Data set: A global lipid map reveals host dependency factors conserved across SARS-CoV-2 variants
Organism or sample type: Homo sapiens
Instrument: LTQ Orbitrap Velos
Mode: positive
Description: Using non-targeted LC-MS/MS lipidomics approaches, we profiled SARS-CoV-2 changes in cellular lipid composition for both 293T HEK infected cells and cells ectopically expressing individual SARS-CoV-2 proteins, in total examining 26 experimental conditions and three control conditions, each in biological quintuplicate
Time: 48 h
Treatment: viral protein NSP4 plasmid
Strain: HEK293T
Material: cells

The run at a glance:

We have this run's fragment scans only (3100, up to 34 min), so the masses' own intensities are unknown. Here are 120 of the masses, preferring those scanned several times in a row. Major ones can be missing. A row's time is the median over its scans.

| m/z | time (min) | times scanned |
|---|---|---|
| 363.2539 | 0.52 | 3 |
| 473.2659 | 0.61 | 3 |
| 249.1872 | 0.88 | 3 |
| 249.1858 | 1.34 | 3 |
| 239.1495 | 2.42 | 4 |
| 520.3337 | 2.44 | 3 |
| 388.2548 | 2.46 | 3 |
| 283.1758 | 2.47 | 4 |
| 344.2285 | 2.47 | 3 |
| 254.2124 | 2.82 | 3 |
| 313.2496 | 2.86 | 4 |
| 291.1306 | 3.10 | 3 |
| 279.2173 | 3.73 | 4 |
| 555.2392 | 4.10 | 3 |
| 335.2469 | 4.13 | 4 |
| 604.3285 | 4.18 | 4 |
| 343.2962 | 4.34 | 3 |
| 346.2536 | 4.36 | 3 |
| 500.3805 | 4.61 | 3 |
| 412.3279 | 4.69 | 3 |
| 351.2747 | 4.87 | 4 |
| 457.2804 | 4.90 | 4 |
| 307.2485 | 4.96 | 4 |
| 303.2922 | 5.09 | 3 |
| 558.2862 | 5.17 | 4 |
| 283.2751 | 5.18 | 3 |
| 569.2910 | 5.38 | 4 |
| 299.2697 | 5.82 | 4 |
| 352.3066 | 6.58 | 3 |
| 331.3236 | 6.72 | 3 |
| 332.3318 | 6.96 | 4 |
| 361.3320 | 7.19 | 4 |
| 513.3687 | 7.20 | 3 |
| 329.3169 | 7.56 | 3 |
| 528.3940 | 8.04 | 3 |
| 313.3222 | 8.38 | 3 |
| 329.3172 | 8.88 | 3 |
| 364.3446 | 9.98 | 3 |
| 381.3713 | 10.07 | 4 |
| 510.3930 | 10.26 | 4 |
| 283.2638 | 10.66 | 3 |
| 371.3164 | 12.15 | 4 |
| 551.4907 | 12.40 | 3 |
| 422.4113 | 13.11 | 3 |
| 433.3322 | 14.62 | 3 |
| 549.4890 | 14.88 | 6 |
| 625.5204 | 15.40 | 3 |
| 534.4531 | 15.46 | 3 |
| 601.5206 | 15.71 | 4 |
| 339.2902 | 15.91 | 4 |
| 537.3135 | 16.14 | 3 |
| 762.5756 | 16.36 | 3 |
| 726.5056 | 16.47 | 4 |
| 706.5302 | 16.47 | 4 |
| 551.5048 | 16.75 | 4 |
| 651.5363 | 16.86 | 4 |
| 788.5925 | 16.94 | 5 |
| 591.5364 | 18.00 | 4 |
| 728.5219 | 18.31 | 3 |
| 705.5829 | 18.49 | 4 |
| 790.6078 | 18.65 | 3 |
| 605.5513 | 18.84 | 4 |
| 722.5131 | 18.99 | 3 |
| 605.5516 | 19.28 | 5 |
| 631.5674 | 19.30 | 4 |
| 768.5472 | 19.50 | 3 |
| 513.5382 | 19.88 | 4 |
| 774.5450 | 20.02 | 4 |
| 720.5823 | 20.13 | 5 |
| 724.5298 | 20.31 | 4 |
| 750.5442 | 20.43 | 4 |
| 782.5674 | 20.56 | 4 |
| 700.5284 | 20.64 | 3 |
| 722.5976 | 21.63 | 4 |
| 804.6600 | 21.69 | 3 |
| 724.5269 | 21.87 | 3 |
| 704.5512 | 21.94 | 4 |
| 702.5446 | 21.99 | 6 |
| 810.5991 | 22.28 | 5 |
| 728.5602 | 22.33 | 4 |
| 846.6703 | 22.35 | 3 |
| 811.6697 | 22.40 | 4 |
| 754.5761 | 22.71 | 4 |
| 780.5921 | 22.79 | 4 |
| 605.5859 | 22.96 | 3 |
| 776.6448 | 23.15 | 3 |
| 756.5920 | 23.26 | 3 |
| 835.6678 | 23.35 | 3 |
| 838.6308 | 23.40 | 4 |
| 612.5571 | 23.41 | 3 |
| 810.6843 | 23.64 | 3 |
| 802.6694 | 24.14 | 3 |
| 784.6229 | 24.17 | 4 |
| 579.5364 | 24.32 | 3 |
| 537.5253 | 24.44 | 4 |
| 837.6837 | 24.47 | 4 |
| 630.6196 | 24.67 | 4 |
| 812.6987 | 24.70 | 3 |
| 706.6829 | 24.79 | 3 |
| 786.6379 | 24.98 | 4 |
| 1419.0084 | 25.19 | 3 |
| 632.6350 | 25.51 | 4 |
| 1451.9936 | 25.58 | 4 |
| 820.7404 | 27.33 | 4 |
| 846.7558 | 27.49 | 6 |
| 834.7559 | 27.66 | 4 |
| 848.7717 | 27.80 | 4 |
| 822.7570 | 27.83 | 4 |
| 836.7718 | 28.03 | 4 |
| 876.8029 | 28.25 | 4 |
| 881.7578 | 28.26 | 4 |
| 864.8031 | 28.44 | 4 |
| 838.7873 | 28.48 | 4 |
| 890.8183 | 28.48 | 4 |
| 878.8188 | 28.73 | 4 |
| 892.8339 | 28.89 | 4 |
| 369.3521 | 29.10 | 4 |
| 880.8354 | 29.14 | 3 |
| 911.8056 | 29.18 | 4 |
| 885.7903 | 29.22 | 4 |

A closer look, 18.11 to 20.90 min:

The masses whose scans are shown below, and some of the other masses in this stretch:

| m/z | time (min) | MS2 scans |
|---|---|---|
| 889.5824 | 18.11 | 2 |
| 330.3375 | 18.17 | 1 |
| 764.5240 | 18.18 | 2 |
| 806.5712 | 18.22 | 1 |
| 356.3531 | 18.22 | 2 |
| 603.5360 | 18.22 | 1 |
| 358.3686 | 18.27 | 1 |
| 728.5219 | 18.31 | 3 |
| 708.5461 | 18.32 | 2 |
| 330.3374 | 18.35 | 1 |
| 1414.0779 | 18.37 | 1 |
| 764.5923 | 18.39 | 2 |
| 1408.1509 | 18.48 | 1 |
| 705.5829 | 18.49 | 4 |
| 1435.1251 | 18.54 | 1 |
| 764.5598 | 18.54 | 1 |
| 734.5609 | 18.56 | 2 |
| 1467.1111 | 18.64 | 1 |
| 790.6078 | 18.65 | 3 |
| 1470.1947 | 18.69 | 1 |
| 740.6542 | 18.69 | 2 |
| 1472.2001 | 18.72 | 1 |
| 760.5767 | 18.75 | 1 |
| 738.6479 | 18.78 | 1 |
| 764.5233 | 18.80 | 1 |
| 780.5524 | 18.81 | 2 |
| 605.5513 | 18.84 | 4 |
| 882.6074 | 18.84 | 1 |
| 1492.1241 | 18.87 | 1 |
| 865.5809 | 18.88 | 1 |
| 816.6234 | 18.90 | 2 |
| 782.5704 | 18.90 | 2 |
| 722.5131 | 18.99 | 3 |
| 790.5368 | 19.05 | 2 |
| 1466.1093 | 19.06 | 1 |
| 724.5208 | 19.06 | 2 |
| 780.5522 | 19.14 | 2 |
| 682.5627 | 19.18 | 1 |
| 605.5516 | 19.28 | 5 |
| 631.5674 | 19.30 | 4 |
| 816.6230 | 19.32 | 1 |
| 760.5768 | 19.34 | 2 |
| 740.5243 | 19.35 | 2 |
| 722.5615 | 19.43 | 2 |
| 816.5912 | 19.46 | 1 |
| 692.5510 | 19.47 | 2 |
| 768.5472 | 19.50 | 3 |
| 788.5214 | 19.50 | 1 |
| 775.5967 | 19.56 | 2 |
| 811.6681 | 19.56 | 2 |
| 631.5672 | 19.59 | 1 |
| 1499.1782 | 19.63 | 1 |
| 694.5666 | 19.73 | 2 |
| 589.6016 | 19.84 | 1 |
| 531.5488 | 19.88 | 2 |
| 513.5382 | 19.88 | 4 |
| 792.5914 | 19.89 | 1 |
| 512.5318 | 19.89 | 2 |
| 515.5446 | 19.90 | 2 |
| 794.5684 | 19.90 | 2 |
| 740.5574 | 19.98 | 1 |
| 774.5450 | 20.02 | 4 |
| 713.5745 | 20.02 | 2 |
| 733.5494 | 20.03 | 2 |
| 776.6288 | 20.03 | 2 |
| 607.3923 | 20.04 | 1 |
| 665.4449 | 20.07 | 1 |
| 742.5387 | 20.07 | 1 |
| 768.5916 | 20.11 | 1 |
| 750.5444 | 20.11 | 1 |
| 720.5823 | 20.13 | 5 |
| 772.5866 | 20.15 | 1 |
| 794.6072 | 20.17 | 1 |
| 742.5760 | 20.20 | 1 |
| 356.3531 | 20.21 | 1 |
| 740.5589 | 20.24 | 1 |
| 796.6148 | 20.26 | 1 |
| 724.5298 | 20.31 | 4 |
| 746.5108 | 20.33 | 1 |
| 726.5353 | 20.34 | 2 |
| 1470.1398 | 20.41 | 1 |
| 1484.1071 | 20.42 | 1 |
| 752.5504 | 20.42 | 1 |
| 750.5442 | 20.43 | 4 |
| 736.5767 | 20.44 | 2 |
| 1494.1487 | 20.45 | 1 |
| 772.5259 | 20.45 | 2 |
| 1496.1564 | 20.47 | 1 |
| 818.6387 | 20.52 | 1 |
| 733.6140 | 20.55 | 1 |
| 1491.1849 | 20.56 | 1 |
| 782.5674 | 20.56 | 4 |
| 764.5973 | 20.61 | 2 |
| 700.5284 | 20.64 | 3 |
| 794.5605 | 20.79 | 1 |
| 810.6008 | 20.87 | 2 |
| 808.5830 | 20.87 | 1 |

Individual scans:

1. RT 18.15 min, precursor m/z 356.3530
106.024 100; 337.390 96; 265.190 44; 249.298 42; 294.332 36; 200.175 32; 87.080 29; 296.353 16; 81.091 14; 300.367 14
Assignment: Best ion formula, uncertain: C22H46NO2+. Some main peaks are unassigned, so the spectrum may be mixed.

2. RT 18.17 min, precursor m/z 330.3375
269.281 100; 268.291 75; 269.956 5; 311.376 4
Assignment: Best ion formula, uncertain: C20H44NO2+.

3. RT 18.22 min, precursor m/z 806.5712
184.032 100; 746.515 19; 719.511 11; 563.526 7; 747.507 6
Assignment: Likely formula C46H80NO8P ([M+H]+, ion C46H81NO8P+). Class: Glycerophospholipids.
Assigned peaks:
  746.515 C43H73NO7P+ (loss of C3H8O)

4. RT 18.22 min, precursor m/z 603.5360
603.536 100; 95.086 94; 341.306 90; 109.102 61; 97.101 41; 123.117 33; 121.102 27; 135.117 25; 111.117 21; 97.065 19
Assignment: Likely formula C39H72O5 ([M+H-H2O]+, ion C39H71O4+). Class: Glycerolipids.
Assigned peaks:
  603.536 C39H71O4+ precursor
  341.306 C21H41O3+
  135.117 C10H15+
  123.117 C9H15+
  121.102 C9H13+
  111.117 C8H15+
  109.102 C8H13+
  97.101 C7H13+
  97.065 C6H9O+
  95.086 C7H11+

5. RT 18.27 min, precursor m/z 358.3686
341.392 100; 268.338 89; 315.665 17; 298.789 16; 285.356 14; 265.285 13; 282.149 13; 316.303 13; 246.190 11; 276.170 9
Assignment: Best ion formula, uncertain: C22H48NO2+. Some main peaks are unassigned, so the spectrum may be mixed.

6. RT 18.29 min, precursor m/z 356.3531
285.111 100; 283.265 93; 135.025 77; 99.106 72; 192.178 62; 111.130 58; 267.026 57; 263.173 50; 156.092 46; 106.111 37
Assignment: Best ion formula, uncertain: C22H46NO2+. Some main peaks are unassigned, so the spectrum may be mixed.

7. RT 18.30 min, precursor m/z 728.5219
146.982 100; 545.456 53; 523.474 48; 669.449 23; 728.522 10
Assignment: Likely formula C38H76NO8P ([M+Na]+, ion C38H76NNaO8P+). Class: Glycerophospholipids.
Assigned peaks:
  728.522 C38H76NNaO8P+ precursor
  669.449 C35H67NaO8P+ (loss of C3H9N)
  523.474 C33H63O4+
  146.982 C2H5NaO4P+

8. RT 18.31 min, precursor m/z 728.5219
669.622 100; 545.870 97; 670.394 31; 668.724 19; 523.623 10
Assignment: Ion formula C38H76NNaO8P+; adduct and structure open. This scan alone may not settle the call. Some main peaks are unassigned, so the spectrum may be mixed.

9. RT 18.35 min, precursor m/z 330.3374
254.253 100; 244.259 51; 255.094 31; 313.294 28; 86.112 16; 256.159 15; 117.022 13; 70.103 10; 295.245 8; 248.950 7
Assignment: Best ion formula, uncertain: C20H44NO2+. Some main peaks are unassigned, so the spectrum may be mixed.

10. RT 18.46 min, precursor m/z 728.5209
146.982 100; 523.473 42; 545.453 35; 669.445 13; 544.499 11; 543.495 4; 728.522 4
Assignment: Likely formula C38H76NO8P ([M+Na]+, ion C38H76NNaO8P+). Class: Glycerophospholipids.
Assigned peaks:
  728.522 C38H76NNaO8P+ precursor
  523.473 C33H63O4+
  146.982 C2H5NaO4P+

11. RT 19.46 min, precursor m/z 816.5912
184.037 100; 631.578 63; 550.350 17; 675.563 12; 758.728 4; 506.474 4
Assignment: Best ion formula, uncertain: C48H83NO7P+. This scan alone may not settle the call.
Assigned peaks:
  506.474 C36H60N+
  184.037 C4H11NO5P+

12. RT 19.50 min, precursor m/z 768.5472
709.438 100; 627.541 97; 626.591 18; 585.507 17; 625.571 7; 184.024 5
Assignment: Best ion formula, uncertain: C43H77NO8P+. What was isolated is the M+2 isotope of that ion.

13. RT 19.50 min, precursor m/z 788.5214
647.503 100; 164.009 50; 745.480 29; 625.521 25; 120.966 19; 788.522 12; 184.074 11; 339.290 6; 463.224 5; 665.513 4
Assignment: Best ion formula, uncertain: C43H76NNaO8P+. Class: Glycerophospholipids.
Assigned peaks:
  788.522 C43H76NNaO8P+ precursor
  745.480 C41H71NaO8P+ (loss of C2H5N)
  625.521 C41H69O4+ (loss of C2H7NNaO4P)
  463.224 C23H37NaO6P+
  339.290 C21H39O3+
  164.009 C2H8NNaO4P+

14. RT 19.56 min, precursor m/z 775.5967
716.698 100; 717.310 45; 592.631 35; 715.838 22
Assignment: Best ion formula, uncertain: C42H84N2O8P+. This scan alone may not settle the call. Some main peaks are unassigned, so the spectrum may be mixed.

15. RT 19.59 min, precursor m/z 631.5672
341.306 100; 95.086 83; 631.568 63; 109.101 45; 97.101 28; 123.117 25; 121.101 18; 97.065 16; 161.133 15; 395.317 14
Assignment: Likely formula C41H76O5 ([M+H-H2O]+, ion C41H75O4+). Class: Glycerolipids.
Assigned peaks:
  631.568 C41H75O4+ precursor
  395.317 C24H43O4+
  341.306 C21H41O3+
  161.133 C12H17+
  123.117 C9H15+
  121.101 C9H13+
  109.101 C8H13+
  97.101 C7H13+
  97.065 C6H9O+
  95.086 C7H11+

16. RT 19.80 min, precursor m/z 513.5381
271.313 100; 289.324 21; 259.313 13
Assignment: Likely inorganic or metal-containing ion. This scan alone may not settle the call.

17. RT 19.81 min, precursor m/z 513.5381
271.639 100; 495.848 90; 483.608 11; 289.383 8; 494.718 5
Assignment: Likely inorganic or metal-containing ion. This scan alone may not settle the call.

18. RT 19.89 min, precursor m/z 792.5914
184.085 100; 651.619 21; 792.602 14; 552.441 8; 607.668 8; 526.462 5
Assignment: Best ion formula, uncertain: C46H83NO7P+.

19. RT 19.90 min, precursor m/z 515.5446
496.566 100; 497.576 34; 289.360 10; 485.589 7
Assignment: Likely inorganic or metal-containing ion.

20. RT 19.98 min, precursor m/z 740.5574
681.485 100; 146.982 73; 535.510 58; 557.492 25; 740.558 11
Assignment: Tentatively the lipid PC O-32:1 (C40H80NO7P, [M+Na]+).
Assigned peaks:
  740.558 C40H80NNaO7P+ precursor
  681.485 C37H71NaO7P+ (loss of C3H9N)
  557.492 C35H66NaO3+ (loss of C5H14NO4P)
  535.510 C35H67O3+
  146.982 C2H5NaO4P+

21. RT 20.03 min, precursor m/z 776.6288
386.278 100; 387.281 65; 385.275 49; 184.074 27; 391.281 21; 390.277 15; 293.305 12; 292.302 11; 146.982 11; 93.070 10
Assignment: Low-mass fragments fit 93.070 C7H9+. No formula scored well. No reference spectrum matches.

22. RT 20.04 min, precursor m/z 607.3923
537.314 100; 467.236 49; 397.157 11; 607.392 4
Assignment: Likely formula C38H55O4P ([M+H]+, ion C38H56O4P+). Class: Organic phosphoric acids and derivatives.
Assigned peaks:
  607.392 C38H56O4P+ precursor
  537.314 C33H46O4P+ (loss of C5H10)
  467.236 C28H36O4P+ (loss of C10H20)
  397.157 C23H26O4P+
Possible structures for C38H55O4P [M+H]+ (probability):
  CCC(C)(C)c1ccc(OP(=O)(Oc2ccccc2)Oc2ccc(C(C)(C)CC)cc2C(C)(C)CC)c(C(C)(C)CC)c1 (in silico): 10%
  CCC(C)(C)c1ccc(OP(=O)(Oc2ccc(C(C)(C)CC)cc2)Oc2ccc(C(C)(C)CC)cc2C(C)(C)CC)cc1 (in silico): 6%
  none of these: 84%

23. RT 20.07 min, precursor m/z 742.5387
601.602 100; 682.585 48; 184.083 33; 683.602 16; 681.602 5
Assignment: Best ion formula, uncertain: C41H77NO8P+. Some main peaks are unassigned, so the spectrum may be mixed.

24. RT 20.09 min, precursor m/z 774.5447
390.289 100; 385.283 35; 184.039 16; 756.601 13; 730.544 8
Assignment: Best ion formula, uncertain: C45H77NO7P+. This scan alone may not settle the call.
Assigned peaks:
  184.039 C11H6NO2+

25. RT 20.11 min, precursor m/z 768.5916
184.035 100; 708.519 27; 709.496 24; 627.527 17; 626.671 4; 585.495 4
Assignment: Best ion formula, uncertain: C44H83NO7P+.

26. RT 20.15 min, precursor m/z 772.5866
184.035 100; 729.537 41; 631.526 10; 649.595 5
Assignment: Ion formula C43H83NO8P+; adduct and structure open. This scan alone may not settle the call.

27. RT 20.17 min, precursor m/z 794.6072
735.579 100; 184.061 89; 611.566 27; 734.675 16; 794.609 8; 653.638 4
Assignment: Best ion formula, uncertain: C46H85NO7P+. This scan alone may not settle the call.
Assigned peaks:
  794.609 C46H85NO7P+ precursor
  611.566 C41H73NO2+•
  184.061 C8H10NO4+

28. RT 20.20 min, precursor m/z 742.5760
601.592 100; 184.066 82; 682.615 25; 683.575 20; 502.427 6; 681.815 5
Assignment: Best ion formula, uncertain: C42H81NO7P+. Class: Glycerophospholipids.
Assigned peaks:
  683.575 C41H80O5P+ (loss of CHNO2)
  601.592 C41H77O2+ (loss of CH4NO5P)
  502.427 C32H56NO3+

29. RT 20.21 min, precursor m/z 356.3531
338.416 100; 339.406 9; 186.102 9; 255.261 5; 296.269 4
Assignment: Best ion formula, uncertain: C22H46NO2+. Some main peaks are unassigned, so the spectrum may be mixed.

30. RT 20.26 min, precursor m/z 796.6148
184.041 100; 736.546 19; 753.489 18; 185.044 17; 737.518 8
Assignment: Best ion formula, uncertain: C46H85NO7P+. What was isolated is the M+2 isotope of that ion.

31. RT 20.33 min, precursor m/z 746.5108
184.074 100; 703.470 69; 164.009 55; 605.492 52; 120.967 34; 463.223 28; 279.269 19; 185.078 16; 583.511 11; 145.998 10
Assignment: Best ion formula, uncertain: C41H74NNaO7P+.
Assigned peaks:
  703.470 C39H69NaO7P+ (loss of C2H5N)
  583.511 C39H67O3+ (loss of C2H7NNaO4P)
  463.223 C23H37NaO6P+
  279.269 C19H35O+
  164.009 C2H8NNaO4P+
  145.998 C2H6NNaO3P+

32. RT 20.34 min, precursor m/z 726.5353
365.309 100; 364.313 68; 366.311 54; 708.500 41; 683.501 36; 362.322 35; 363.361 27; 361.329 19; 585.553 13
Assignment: Best ion formula, uncertain: C41H75NO7P+. What was isolated is the M+2 isotope of that ion.

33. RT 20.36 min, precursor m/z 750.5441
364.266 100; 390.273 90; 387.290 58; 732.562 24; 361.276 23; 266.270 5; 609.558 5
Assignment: Ion formula C43H77NO7P+; adduct and structure open. This scan alone may not settle the call.

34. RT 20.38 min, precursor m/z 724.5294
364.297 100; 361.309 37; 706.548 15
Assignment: Ion formula C41H75NO7P+; adduct and structure open. This scan alone may not settle the call.
Assigned peaks:
  364.297 C19H43NO3P+

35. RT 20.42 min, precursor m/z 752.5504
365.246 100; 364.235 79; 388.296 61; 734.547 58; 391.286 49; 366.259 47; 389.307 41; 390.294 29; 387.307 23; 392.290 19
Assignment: Best ion formula, uncertain: C43H77NO7P+. What was isolated is the M+2 isotope of that ion.

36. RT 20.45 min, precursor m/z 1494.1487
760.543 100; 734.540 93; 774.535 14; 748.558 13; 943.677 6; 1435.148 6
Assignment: Best ion formula, uncertain: C80H164N2NaO16P2+. Another ion of the same compound would help confirm this. Some main peaks are unassigned, so the spectrum may be mixed.

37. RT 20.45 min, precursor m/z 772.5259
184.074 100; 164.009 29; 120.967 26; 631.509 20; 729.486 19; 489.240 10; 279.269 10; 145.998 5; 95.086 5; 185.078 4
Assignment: Best ion formula, uncertain: C43H76NNaO7P+. Class: Glycerophospholipids.
Assigned peaks:
  729.486 C41H71NaO7P+ (loss of C2H5N)
  489.240 C25H39NaO6P+
  279.269 C19H35O+
  164.009 C2H8NNaO4P+
  145.998 C2H6NNaO3P+
  95.086 C7H11+

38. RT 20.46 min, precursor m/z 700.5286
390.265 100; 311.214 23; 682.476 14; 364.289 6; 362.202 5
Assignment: Best ion formula, uncertain: C39H75NO7P+. This scan alone may not settle the call.

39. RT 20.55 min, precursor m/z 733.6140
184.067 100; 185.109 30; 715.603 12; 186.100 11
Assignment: Best ion formula, uncertain: C41H84N2O6P+. What was isolated is the M+2 isotope of that ion.

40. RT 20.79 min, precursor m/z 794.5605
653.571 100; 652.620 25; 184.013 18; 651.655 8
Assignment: Best ion formula, uncertain: C45H79NO8P+. What was isolated is the M+2 isotope of that ion.

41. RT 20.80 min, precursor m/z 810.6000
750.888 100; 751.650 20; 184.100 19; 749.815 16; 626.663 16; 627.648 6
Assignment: Best ion formula, uncertain: C46H85NO8P+. This scan alone may not settle the call. Some main peaks are unassigned, so the spectrum may be mixed.

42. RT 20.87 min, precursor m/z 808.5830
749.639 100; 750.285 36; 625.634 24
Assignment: Best ion formula, uncertain: C44H84NNaO8P+. This scan alone may not settle the call. Some main peaks are unassigned, so the spectrum may be mixed.

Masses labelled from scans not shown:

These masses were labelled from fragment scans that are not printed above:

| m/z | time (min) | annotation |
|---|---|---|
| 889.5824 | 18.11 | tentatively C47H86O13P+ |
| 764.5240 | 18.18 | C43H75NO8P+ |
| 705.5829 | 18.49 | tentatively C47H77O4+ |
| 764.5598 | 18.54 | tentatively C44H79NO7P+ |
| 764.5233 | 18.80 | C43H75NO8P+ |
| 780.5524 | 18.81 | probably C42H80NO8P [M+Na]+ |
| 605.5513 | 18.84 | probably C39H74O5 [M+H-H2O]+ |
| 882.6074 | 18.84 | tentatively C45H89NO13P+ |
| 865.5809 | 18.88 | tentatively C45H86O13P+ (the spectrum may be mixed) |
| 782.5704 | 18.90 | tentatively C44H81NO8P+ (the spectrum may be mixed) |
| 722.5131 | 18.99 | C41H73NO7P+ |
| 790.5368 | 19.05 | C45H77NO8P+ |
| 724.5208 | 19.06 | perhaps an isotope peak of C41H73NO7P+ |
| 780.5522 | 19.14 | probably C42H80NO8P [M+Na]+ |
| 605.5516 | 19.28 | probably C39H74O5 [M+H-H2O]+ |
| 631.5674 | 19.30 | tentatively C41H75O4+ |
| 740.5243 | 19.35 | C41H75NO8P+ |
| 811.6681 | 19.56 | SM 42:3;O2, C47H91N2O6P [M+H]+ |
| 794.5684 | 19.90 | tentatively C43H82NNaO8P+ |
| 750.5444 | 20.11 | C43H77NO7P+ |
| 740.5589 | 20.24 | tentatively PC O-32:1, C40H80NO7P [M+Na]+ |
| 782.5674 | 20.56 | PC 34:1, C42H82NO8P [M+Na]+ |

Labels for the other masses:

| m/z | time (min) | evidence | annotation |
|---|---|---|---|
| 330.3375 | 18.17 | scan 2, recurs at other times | tentatively C20H44NO2+ (perhaps background, or a peak's tail) |
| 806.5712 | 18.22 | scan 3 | probably C46H80NO8P [M+H]+ |
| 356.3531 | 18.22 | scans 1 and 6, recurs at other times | tentatively C22H46NO2+ (the spectrum may be mixed) (perhaps background, or a peak's tail) |
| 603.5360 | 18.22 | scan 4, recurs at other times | probably C39H72O5 [M+H-H2O]+ (perhaps background, or a peak's tail) |
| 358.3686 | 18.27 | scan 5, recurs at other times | tentatively C22H48NO2+ (the spectrum may be mixed) (perhaps background, or a peak's tail) |
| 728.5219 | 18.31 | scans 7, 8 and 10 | probably C38H76NO8P [M+Na]+ |
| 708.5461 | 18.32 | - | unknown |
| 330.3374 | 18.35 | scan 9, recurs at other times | tentatively C20H44NO2+ (the spectrum may be mixed) (perhaps background, or a peak's tail) |
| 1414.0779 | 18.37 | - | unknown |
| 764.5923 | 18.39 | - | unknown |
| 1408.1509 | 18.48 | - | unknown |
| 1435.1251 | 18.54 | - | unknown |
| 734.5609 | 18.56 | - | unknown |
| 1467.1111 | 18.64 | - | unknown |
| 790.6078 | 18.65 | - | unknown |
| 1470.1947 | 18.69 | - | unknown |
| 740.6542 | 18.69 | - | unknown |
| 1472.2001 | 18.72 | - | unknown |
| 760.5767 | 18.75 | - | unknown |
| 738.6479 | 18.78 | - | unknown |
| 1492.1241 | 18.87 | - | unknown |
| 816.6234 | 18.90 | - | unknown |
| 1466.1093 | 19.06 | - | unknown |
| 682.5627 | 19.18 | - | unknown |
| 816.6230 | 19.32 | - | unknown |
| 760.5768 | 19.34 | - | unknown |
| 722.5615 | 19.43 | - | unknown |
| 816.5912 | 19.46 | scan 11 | tentatively C48H83NO7P+ |
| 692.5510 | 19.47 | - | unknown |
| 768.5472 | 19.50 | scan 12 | perhaps an isotope peak of C43H77NO8P+ |
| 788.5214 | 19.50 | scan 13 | tentatively C43H76NNaO8P+ |
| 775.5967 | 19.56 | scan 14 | tentatively C42H84N2O8P+ (the spectrum may be mixed) |
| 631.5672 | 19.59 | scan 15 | probably C41H76O5 [M+H-H2O]+ |
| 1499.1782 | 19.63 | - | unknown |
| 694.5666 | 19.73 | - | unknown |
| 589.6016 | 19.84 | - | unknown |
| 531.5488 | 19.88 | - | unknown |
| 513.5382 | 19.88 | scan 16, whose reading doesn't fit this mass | unknown |
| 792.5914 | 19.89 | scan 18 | tentatively C46H83NO7P+ |
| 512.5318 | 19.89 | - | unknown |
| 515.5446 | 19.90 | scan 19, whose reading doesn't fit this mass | unknown |
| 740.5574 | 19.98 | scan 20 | tentatively PC O-32:1, C40H80NO7P [M+Na]+ |
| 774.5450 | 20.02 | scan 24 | tentatively C45H77NO7P+ |
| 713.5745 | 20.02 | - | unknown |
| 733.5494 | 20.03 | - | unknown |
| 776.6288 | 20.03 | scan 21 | unknown |
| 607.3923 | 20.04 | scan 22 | probably C38H55O4P [M+H]+ |
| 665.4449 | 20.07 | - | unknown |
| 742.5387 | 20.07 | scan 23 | tentatively C41H77NO8P+ (the spectrum may be mixed) |
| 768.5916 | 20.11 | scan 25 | tentatively C44H83NO7P+ |
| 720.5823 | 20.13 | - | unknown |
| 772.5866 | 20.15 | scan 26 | probably C43H83NO8P+ |
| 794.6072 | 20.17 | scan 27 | tentatively C46H85NO7P+ |
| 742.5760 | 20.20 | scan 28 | tentatively C42H81NO7P+ |
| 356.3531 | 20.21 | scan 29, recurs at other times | tentatively C22H46NO2+ (the spectrum may be mixed) (perhaps background, or a peak's tail) |
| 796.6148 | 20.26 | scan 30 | perhaps an isotope peak of C46H85NO7P+ |
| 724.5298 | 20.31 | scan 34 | probably C41H75NO7P+ |
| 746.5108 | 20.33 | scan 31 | tentatively C41H74NNaO7P+ |
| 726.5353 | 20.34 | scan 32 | perhaps an isotope peak of C41H75NO7P+ |
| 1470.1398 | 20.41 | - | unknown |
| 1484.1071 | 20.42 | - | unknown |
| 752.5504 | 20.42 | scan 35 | perhaps an isotope peak of C43H77NO7P+ |
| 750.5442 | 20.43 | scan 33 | probably C43H77NO7P+ |
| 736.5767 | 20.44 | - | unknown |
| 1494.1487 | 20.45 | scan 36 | tentatively C80H164N2NaO16P2+ (the spectrum may be mixed) |
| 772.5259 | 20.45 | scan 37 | tentatively C43H76NNaO7P+ |
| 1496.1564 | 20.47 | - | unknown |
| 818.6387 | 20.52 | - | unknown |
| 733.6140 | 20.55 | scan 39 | perhaps an isotope peak of C41H84N2O6P+ |
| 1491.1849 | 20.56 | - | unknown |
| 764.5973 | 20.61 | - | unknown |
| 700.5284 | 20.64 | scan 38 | tentatively C39H75NO7P+ |
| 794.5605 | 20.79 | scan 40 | perhaps an isotope peak of C45H79NO8P+ |
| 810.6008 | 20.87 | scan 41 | tentatively C46H85NO8P+ (the spectrum may be mixed) |
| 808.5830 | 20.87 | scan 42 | tentatively C44H84NNaO8P+ (the spectrum may be mixed) |